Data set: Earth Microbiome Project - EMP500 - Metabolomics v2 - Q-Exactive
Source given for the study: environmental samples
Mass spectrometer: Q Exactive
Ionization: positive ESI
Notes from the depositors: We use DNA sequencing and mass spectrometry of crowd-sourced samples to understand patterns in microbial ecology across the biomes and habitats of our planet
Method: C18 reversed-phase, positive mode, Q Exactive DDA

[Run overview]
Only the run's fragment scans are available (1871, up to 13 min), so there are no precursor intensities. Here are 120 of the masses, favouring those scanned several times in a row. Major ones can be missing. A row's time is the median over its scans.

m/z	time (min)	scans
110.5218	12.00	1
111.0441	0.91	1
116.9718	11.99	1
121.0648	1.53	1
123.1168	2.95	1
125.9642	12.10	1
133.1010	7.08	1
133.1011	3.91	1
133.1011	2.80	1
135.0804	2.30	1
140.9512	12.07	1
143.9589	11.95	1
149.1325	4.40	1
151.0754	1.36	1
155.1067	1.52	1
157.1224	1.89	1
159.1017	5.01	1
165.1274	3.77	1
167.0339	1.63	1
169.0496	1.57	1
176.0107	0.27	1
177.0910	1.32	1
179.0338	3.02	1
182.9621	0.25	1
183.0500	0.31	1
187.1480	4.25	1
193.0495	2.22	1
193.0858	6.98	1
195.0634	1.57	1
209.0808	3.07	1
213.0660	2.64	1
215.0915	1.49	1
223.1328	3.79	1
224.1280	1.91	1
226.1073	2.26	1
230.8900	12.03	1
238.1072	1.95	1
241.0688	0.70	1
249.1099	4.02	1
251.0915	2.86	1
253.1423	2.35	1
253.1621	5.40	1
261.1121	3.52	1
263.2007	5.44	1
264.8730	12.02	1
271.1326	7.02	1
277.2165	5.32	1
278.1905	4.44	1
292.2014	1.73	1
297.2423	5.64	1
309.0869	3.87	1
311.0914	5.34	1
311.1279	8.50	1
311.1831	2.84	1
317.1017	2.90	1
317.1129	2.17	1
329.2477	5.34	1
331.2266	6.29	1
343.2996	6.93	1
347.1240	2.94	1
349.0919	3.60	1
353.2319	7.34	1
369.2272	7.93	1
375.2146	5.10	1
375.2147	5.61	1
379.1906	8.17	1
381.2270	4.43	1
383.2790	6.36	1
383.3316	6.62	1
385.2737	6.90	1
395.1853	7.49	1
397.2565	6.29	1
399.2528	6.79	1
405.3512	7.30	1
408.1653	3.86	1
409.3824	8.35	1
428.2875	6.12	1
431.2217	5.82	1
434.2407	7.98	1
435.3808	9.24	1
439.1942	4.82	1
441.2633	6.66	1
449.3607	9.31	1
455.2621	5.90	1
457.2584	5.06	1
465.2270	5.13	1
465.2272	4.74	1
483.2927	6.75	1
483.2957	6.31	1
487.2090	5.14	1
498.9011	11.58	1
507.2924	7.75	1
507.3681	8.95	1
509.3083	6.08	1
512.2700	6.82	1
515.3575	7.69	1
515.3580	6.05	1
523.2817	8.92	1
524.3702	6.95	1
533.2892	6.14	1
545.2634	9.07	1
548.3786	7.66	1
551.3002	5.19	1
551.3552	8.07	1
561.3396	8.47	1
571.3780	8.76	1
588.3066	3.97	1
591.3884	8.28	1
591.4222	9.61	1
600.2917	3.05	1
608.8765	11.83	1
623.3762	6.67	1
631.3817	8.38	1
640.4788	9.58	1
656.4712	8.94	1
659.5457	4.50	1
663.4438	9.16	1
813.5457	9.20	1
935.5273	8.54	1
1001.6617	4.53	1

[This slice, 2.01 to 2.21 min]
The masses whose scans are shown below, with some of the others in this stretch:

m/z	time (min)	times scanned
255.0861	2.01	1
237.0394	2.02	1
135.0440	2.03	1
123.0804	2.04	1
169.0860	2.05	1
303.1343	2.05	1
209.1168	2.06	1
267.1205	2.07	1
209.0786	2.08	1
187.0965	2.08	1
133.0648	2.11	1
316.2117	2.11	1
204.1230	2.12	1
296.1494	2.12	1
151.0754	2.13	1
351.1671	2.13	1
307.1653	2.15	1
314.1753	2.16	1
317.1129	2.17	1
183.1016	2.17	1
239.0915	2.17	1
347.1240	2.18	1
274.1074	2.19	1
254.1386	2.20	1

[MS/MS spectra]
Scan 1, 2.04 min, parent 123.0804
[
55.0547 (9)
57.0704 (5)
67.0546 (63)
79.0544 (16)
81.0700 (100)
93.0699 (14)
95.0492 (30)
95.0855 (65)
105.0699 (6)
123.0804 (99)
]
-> The ion is C8H11O+. Estimated probability 1.00. Class: Phenols.
Peak formulas, by exact mass: 55.0547 C4H7+ | 57.0704 C4H9+ | 67.0546 C5H7+ | 79.0544 C6H7+ | 81.0700 C6H9+ | 93.0699 C7H9+ | 95.0492 C6H7O+ | 95.0855 C7H11+ | 105.0699 C8H9+ | 123.0804 C8H11O+ precursor

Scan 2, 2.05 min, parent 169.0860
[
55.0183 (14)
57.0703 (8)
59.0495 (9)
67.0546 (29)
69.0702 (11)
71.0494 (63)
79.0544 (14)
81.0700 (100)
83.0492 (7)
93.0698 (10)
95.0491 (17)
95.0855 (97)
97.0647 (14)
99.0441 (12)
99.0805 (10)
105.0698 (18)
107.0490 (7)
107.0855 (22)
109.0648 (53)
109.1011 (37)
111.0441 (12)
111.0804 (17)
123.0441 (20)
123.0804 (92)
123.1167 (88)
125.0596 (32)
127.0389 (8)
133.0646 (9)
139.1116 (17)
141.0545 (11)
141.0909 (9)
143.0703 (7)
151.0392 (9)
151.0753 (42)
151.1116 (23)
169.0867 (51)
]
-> The ion is C9H13O3+. Estimated probability 0.99.
Peak formulas, by exact mass: 55.0183 C3H3O+ | 57.0703 C4H9+ | 59.0495 C3H7O+ | 67.0546 C5H7+ | 69.0702 C5H9+ | 71.0494 C4H7O+ | 79.0544 C6H7+ | 81.0700 C6H9+ | 83.0492 C5H7O+ | 93.0698 C7H9+ | 95.0491 C6H7O+ | 95.0855 C7H11+ | 97.0647 C6H9O+ | 99.0441 C5H7O2+ | 99.0805 C6H11O+ | 105.0698 C8H9+ | 107.0490 C7H7O+ | 107.0855 C8H11+ | 109.0648 C7H9O+ | 111.0441 C6H7O2+ | 111.0804 C7H11O+ | 123.0441 C7H7O2+ | 123.0804 C8H11O+ | 125.0596 C7H9O2+ | 127.0389 C6H7O3+ | 133.0646 C9H9O+ | 141.0545 C7H9O3+ | 141.0909 C8H13O2+ | 143.0703 C7H11O3+ | 151.0753 C9H11O2+ | 169.0867 C9H13O3+ precursor

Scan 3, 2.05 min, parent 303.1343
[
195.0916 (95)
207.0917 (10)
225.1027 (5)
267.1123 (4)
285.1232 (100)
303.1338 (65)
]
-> [M+H]+ of C16H18N2O4; best candidate, uncertain: Aspergillspin B, OCC(O)C(O)CC(O)c1nccc2c1[nH]c1ccccc12. Estimated probability 0.61. Class: Harmala alkaloids.
Possible structures for C16H18N2O4 [M+H]+ (probability): 0.61 Aspergillspin B, OCC(O)C(O)CC(O)c1nccc2c1[nH]c1ccccc12 | 0.39 something else
Peak formulas, by exact mass: 195.0916 C13H11N2+ | 207.0917 C14H11N2+ | 225.1027 C14H13N2O+ | 267.1123 C16H15N2O2+ | 285.1232 C16H17N2O3+ | 303.1338 C16H19N2O4+ precursor

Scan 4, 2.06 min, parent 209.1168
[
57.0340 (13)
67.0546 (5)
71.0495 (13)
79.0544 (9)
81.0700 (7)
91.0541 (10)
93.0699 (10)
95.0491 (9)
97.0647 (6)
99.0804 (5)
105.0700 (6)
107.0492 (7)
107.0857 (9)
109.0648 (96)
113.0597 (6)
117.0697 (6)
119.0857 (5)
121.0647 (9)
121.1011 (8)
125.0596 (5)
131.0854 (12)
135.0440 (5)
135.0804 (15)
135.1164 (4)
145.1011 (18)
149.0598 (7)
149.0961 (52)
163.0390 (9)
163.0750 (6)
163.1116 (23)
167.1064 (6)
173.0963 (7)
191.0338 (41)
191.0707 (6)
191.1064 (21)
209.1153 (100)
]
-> Neutral losses: H2O to 191.1064, CH2O2 to 163.1116, C2H4O2 to 149.0961, CH2O2 + H2O to 145.1011. By mass alone: 163.1116 C11H15O+, 149.0961 C10H13O+, 145.1011 C11H13+, 135.0804 C9H11O+, 131.0854 C10H11+, 125.0596 C7H9O2+, 121.0647 C8H9O+, 119.0857 C9H11+, 117.0697 C9H9+, 113.0597 C6H9O2+, 109.0648 C7H9O+, 107.0857 C8H11+, 107.0492 C7H7O+, 105.0700 C8H9+, 97.0647 C6H9O+, 95.0491 C6H7O+, 93.0699 C7H9+, 91.0541 C7H7+, 81.0700 C6H9+, 79.0544 C6H7+, 71.0495 C4H7O+, 67.0546 C5H7+, 57.0340 C3H5O+. Formula: undetermined. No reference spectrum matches.

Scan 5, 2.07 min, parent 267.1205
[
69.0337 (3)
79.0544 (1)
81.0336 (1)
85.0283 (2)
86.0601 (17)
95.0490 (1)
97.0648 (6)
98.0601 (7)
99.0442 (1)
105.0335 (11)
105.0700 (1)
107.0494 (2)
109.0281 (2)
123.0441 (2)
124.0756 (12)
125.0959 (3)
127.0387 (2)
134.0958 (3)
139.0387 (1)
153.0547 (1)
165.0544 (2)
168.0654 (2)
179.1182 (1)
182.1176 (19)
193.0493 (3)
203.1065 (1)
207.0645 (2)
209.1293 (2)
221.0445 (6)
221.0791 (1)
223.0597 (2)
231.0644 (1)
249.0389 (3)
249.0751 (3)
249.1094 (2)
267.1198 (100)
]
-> Tentative composition C12H20NaO5+. This ion alone may not settle the call.

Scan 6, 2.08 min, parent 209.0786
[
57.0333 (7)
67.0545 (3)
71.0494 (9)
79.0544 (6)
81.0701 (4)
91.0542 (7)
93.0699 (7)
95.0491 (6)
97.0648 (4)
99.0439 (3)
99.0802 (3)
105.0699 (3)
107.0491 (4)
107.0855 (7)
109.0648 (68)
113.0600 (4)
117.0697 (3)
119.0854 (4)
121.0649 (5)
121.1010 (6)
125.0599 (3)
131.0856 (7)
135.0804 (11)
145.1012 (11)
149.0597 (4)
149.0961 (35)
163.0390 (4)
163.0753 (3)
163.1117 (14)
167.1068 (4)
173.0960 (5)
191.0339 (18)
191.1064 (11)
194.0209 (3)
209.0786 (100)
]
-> C9H14NaO4+; most likely C9H14O4 as [M+Na]+. No structure assigned. This ion alone may not settle the call. Estimated probability 0.77.
Peak formulas, by exact mass: 57.0333 C3H5O+ | 67.0545 C5H7+ | 71.0494 C4H7O+ | 79.0544 C6H7+ | 81.0701 C6H9+ | 91.0542 C7H7+ | 93.0699 C7H9+ | 95.0491 C6H7O+ | 97.0648 C6H9O+ | 99.0439 C5H7O2+ | 99.0802 C6H11O+ | 105.0699 C8H9+ | 107.0491 C7H7O+ | 107.0855 C8H11+ | 109.0648 C7H9O+ | 113.0600 C6H9O2+ | 117.0697 C9H9+ | 121.0649 C8H9O+ | 125.0599 C7H9O2+ | 135.0804 C9H11O+ | 149.0597 C9H9O2+ | 209.0786 C9H14NaO4+ precursor

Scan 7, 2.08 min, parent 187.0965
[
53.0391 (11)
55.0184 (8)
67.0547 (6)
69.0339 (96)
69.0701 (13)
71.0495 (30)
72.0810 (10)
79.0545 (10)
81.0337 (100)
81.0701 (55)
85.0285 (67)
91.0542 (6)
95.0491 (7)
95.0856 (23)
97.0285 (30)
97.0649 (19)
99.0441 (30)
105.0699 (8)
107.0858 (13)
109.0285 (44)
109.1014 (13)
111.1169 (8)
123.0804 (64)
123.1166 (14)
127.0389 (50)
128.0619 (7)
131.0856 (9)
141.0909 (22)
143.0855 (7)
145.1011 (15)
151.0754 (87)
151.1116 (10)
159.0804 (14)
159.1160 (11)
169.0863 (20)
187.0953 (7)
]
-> Comes out with scan 6, and together they fit one molecule, C9H14O4, as [M+Na]+ there and [M+H]+ here. That would make the ion C9H15O4+.
Peak formulas, by exact mass: 53.0391 C4H5+ | 55.0184 C3H3O+ | 67.0547 C5H7+ | 69.0339 C4H5O+ | 69.0701 C5H9+ | 71.0495 C4H7O+ | 79.0545 C6H7+ | 81.0337 C5H5O+ | 81.0701 C6H9+ | 85.0285 C4H5O2+ | 91.0542 C7H7+ | 95.0491 C6H7O+ | 95.0856 C7H11+ | 97.0285 C5H5O2+ | 97.0649 C6H9O+ | 99.0441 C5H7O2+ | 105.0699 C8H9+ | 107.0858 C8H11+ | 109.0285 C6H5O2+ | 109.1014 C8H13+ | 123.0804 C8H11O+ | 127.0389 C6H7O3+ | 141.0909 C8H13O2+ | 151.0754 C9H11O2+ | 169.0863 C9H13O3+ | 187.0953 C9H15O4+ precursor

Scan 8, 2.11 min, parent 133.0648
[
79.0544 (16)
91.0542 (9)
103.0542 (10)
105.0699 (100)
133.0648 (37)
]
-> The ion is C9H9O+. Estimated probability 1.00.
Peak formulas, by exact mass: 79.0544 C6H7+ | 91.0542 C7H7+ | 103.0542 C8H7+ | 105.0699 C8H9+ | 133.0648 C9H9O+ precursor

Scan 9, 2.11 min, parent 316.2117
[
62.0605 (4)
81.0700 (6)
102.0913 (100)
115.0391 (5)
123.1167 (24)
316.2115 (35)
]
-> C16H30NO5+; most likely C16H29NO5 as [M+H]+. No structure assigned. Estimated probability 0.90. Class: Fatty Acyls.
Possible structures for C16H29NO5 [M+H]+ (probability): 0.11 COC(=O)CCC(=O)OCCN1C(C)(C)CC(O)CC1(C)C | 0.03 CC1(C)CC(OC(=O)CCCC(=O)O)CC(C)(C)N1CCO (in silico) | 0.03 COC(=O)CCC(=O)OC1CC(C)(C)N(CCO)C(C)(C)C1 (in silico) | 0.83 something else
Peak formulas, by exact mass: 62.0605 C2H8NO+ | 81.0700 C6H9+ | 102.0913 C5H12NO+ | 115.0391 C5H7O3+ | 123.1167 C9H15+ | 316.2115 C16H30NO5+ precursor

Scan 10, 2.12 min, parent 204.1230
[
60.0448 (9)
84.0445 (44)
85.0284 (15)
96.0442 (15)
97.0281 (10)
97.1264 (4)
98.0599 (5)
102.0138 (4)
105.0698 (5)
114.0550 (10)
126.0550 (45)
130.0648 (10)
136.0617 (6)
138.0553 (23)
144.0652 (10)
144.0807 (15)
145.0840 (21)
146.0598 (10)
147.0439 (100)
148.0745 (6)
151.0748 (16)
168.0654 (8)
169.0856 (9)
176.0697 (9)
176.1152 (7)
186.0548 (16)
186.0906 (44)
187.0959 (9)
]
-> Appears at about the same time as scan 6, and the two masses fit one molecule, C9H14O4, as [M+Na]+ there and [M+NH4]+ here. That would make the ion C9H18NO4+.

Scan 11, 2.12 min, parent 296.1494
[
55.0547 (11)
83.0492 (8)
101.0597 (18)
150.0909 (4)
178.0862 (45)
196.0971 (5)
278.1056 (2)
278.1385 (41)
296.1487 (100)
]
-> The ion is C15H22NO5+. Estimated probability 0.99.
Peak formulas, by exact mass: 55.0547 C4H7+ | 83.0492 C5H7O+ | 101.0597 C5H9O2+ | 150.0909 C9H12NO+ | 178.0862 C10H12NO2+ | 196.0971 C10H14NO3+ | 278.1385 C15H20NO4+ | 296.1487 C15H22NO5+ precursor

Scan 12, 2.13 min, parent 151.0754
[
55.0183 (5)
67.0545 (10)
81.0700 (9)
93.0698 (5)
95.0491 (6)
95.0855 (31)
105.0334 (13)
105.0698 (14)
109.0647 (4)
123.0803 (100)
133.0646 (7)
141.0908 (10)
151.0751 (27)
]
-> The ion is C9H11O2+. Estimated probability 1.00.
Peak formulas, by exact mass: 55.0183 C3H3O+ | 67.0545 C5H7+ | 81.0700 C6H9+ | 93.0698 C7H9+ | 95.0491 C6H7O+ | 95.0855 C7H11+ | 105.0334 C7H5O+ | 105.0698 C8H9+ | 109.0647 C7H9O+ | 123.0803 C8H11O+ | 133.0646 C9H9O+ | 151.0751 C9H11O2+ precursor

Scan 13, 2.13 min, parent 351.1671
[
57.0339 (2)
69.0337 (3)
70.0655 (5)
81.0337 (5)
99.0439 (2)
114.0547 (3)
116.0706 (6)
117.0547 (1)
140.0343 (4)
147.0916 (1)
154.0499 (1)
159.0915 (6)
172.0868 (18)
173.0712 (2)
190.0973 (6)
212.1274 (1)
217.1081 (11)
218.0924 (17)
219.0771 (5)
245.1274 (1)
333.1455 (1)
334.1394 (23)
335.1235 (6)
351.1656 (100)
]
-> Tentative composition C16H23N4O5+. Estimated probability 0.72.
Peak formulas, by exact mass: 57.0339 C3H5O+ | 69.0337 C4H5O+ | 70.0655 C4H8N+ | 81.0337 C5H5O+ | 99.0439 C5H7O2+ | 114.0547 C5H8NO2+ | 116.0706 C5H10NO2+ | 117.0547 C5H9O3+ | 140.0343 C6H6NO3+ | 147.0916 C9H11N2+ | 154.0499 C7H8NO3+ | 159.0915 C10H11N2+ | 172.0868 C10H10N3+ | 173.0712 C10H9N2O+ | 190.0973 C10H12N3O+ | 212.1274 C11H18NO3+ | 217.1081 C11H13N4O+ | 218.0924 C11H12N3O2+ | 219.0771 C11H11N2O3+ | 334.1394 C16H20N3O5+ | 351.1656 C16H23N4O5+ precursor

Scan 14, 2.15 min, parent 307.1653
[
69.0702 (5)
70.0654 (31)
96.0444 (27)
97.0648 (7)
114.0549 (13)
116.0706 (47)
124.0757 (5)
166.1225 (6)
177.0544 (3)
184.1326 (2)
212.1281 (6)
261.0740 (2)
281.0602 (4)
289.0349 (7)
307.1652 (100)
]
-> The ion is C16H23N2O4+. Estimated probability 0.94. Class: Carboxylic acids and derivatives.
Peak formulas, by exact mass: 69.0702 C5H9+ | 70.0654 C4H8N+ | 96.0444 C5H6NO+ | 97.0648 C6H9O+ | 114.0549 C5H8NO2+ | 116.0706 C5H10NO2+ | 124.0757 C7H10NO+ | 166.1225 C10H16NO+ | 177.0544 C10H9O3+ | 184.1326 C10H18NO2+ | 212.1281 C11H18NO3+ | 307.1652 C16H23N2O4+ precursor

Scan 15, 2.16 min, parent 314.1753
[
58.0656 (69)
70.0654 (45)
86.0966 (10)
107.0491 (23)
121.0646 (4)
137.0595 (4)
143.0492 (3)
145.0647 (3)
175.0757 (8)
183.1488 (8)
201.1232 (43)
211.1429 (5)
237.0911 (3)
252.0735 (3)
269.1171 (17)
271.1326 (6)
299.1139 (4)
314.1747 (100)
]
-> Neutral losses: C2H7N to 269.1171. By mass alone: 121.0646 C8H9O+, 107.0491 C7H7O+, 86.0966 C5H12N+, 70.0654 C4H8N+, 58.0656 C3H8N+. Often a marker: 70.0654 (proline immonium); isomers are possible. Formula: undetermined. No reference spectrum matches.

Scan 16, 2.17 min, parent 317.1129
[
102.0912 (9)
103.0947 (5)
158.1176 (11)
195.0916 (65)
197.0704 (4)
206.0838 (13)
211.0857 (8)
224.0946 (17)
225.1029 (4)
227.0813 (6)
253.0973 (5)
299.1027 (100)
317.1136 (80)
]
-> C16H17N2O5+; most likely C16H16N2O5 as [M+H]+. No structure assigned. Estimated probability 0.73.
Possible structures for C16H16N2O5 [M+H]+ (probability): 0.15 O=C(O)C(O)C(O)CC(O)c1nccc2c1[nH]c1ccccc12 (in silico) | 0.85 something else
Peak formulas, by exact mass: 195.0916 C13H11N2+ | 197.0704 C12H9N2O+ | 206.0838 C14H10N2+• | 211.0857 C13H11N2O+ | 224.0946 C14H12N2O+• | 225.1029 C14H13N2O+ | 227.0813 C13H11N2O2+ | 253.0973 C15H13N2O2+ | 299.1027 C16H15N2O4+ | 317.1136 C16H17N2O5+ precursor

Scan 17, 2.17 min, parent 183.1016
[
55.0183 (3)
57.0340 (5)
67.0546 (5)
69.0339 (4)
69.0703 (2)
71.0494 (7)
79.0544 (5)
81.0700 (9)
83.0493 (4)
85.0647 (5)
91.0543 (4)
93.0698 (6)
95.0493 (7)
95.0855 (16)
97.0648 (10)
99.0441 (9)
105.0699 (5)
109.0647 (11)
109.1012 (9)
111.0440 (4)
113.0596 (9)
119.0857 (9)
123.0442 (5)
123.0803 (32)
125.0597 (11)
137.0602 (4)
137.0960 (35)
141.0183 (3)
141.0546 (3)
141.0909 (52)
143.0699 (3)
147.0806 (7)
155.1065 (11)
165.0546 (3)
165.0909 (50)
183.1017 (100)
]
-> The ion is C10H15O3+. Estimated probability 1.00.
Peak formulas, by exact mass: 55.0183 C3H3O+ | 57.0340 C3H5O+ | 67.0546 C5H7+ | 69.0339 C4H5O+ | 69.0703 C5H9+ | 71.0494 C4H7O+ | 79.0544 C6H7+ | 81.0700 C6H9+ | 83.0493 C5H7O+ | 85.0647 C5H9O+ | 91.0543 C7H7+ | 93.0698 C7H9+ | 95.0493 C6H7O+ | 95.0855 C7H11+ | 97.0648 C6H9O+ | 99.0441 C5H7O2+ | 105.0699 C8H9+ | 109.0647 C7H9O+ | 109.1012 C8H13+ | 111.0440 C6H7O2+ | 113.0596 C6H9O2+ | 119.0857 C9H11+ | 123.0442 C7H7O2+ | 123.0803 C8H11O+ | 125.0597 C7H9O2+ | 137.0602 C8H9O2+ | 137.0960 C9H13O+ | 141.0546 C7H9O3+ | 141.0909 C8H13O2+ | 143.0699 C7H11O3+ | 147.0806 C10H11O+ | 155.1065 C9H15O2+ | 165.0909 C10H13O2+ | 183.1017 C10H15O3+ precursor

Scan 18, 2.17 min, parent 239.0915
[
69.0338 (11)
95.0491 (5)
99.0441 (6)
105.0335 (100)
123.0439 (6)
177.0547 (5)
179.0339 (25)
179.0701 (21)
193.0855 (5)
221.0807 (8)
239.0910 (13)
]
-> C12H15O5+; most likely C12H14O5 as [M+H]+. No structure assigned. Estimated probability 0.80. Class: Benzene and substituted derivatives.
Peak formulas, by exact mass: 69.0338 C4H5O+ | 95.0491 C6H7O+ | 99.0441 C5H7O2+ | 105.0335 C7H5O+ | 123.0439 C7H7O2+ | 177.0547 C10H9O3+ | 179.0339 C9H7O4+ | 179.0701 C10H11O3+ | 193.0855 C11H13O3+ | 221.0807 C12H13O4+ | 239.0910 C12H15O5+ precursor

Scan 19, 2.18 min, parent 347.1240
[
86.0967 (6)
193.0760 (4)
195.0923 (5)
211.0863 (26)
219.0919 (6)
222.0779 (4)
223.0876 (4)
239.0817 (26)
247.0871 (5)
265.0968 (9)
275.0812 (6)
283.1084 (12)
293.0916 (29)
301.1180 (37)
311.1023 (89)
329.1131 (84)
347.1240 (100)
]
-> C17H19N2O6+; most likely C17H18N2O6 as [M+H]+. No structure assigned. Estimated probability 0.97. Class: Harmala alkaloids.
Possible structures for C17H18N2O6 [M+H]+ (probability): 0.13 O=C(O)c1cc2c([nH]c3ccccc32)c(C(O)CC(O)C(O)CO)n1 (in silico) | 0.04 O=C(O)C(O)CC(O)C(O)C(O)c1nccc2c1[nH]c1ccccc12 (in silico) | 0.83 something else
Peak formulas, by exact mass: 86.0967 C5H12N+ | 193.0760 C13H9N2+ | 195.0923 C13H11N2+ | 211.0863 C13H11N2O+ | 219.0919 C15H11N2+ | 239.0817 C14H11N2O2+ | 247.0871 C16H11N2O+ | 265.0968 C16H13N2O2+ | 275.0812 C17H11N2O2+ | 283.1084 C16H15N2O3+ | 293.0916 C17H13N2O3+ | 301.1180 C16H17N2O4+ | 311.1023 C17H15N2O4+ | 329.1131 C17H17N2O5+ | 347.1240 C17H19N2O6+ precursor

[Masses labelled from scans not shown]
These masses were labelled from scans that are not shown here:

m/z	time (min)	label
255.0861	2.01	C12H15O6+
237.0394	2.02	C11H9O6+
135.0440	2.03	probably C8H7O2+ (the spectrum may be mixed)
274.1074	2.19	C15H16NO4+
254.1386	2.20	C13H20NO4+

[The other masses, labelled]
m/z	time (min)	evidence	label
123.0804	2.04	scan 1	C8H11O+
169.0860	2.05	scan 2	C9H13O3+
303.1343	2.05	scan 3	tentatively Aspergillspin B, C16H18N2O4 [M+H]+
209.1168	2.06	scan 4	unassigned
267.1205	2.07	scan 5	tentatively C12H20NaO5+
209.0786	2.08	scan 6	probably C9H14O4 [M+Na]+
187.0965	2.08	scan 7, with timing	probably [M+H]+ of the molecule that gives 209.0786 (C9H14O4)
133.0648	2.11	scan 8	C9H9O+
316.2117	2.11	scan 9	probably C16H29NO5 [M+H]+
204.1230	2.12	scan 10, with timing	probably [M+NH4]+ of the molecule that gives 209.0786 (C9H14O4)
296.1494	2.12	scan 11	C15H22NO5+
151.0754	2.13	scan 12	C9H11O2+
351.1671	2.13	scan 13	tentatively C16H23N4O5+
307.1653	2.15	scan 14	C16H23N2O4+
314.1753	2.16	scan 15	unassigned
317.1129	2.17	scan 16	probably C16H16N2O5 [M+H]+
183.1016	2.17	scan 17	C10H15O3+
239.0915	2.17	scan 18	probably C12H14O5 [M+H]+
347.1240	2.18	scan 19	probably C17H18N2O6 [M+H]+

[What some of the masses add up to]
- At 2.08 min, 3 masses probably come from one molecule, C9H14O4: 209.0786 [M+Na]+, 187.0965 [M+H]+ and 204.1230 [M+NH4]+.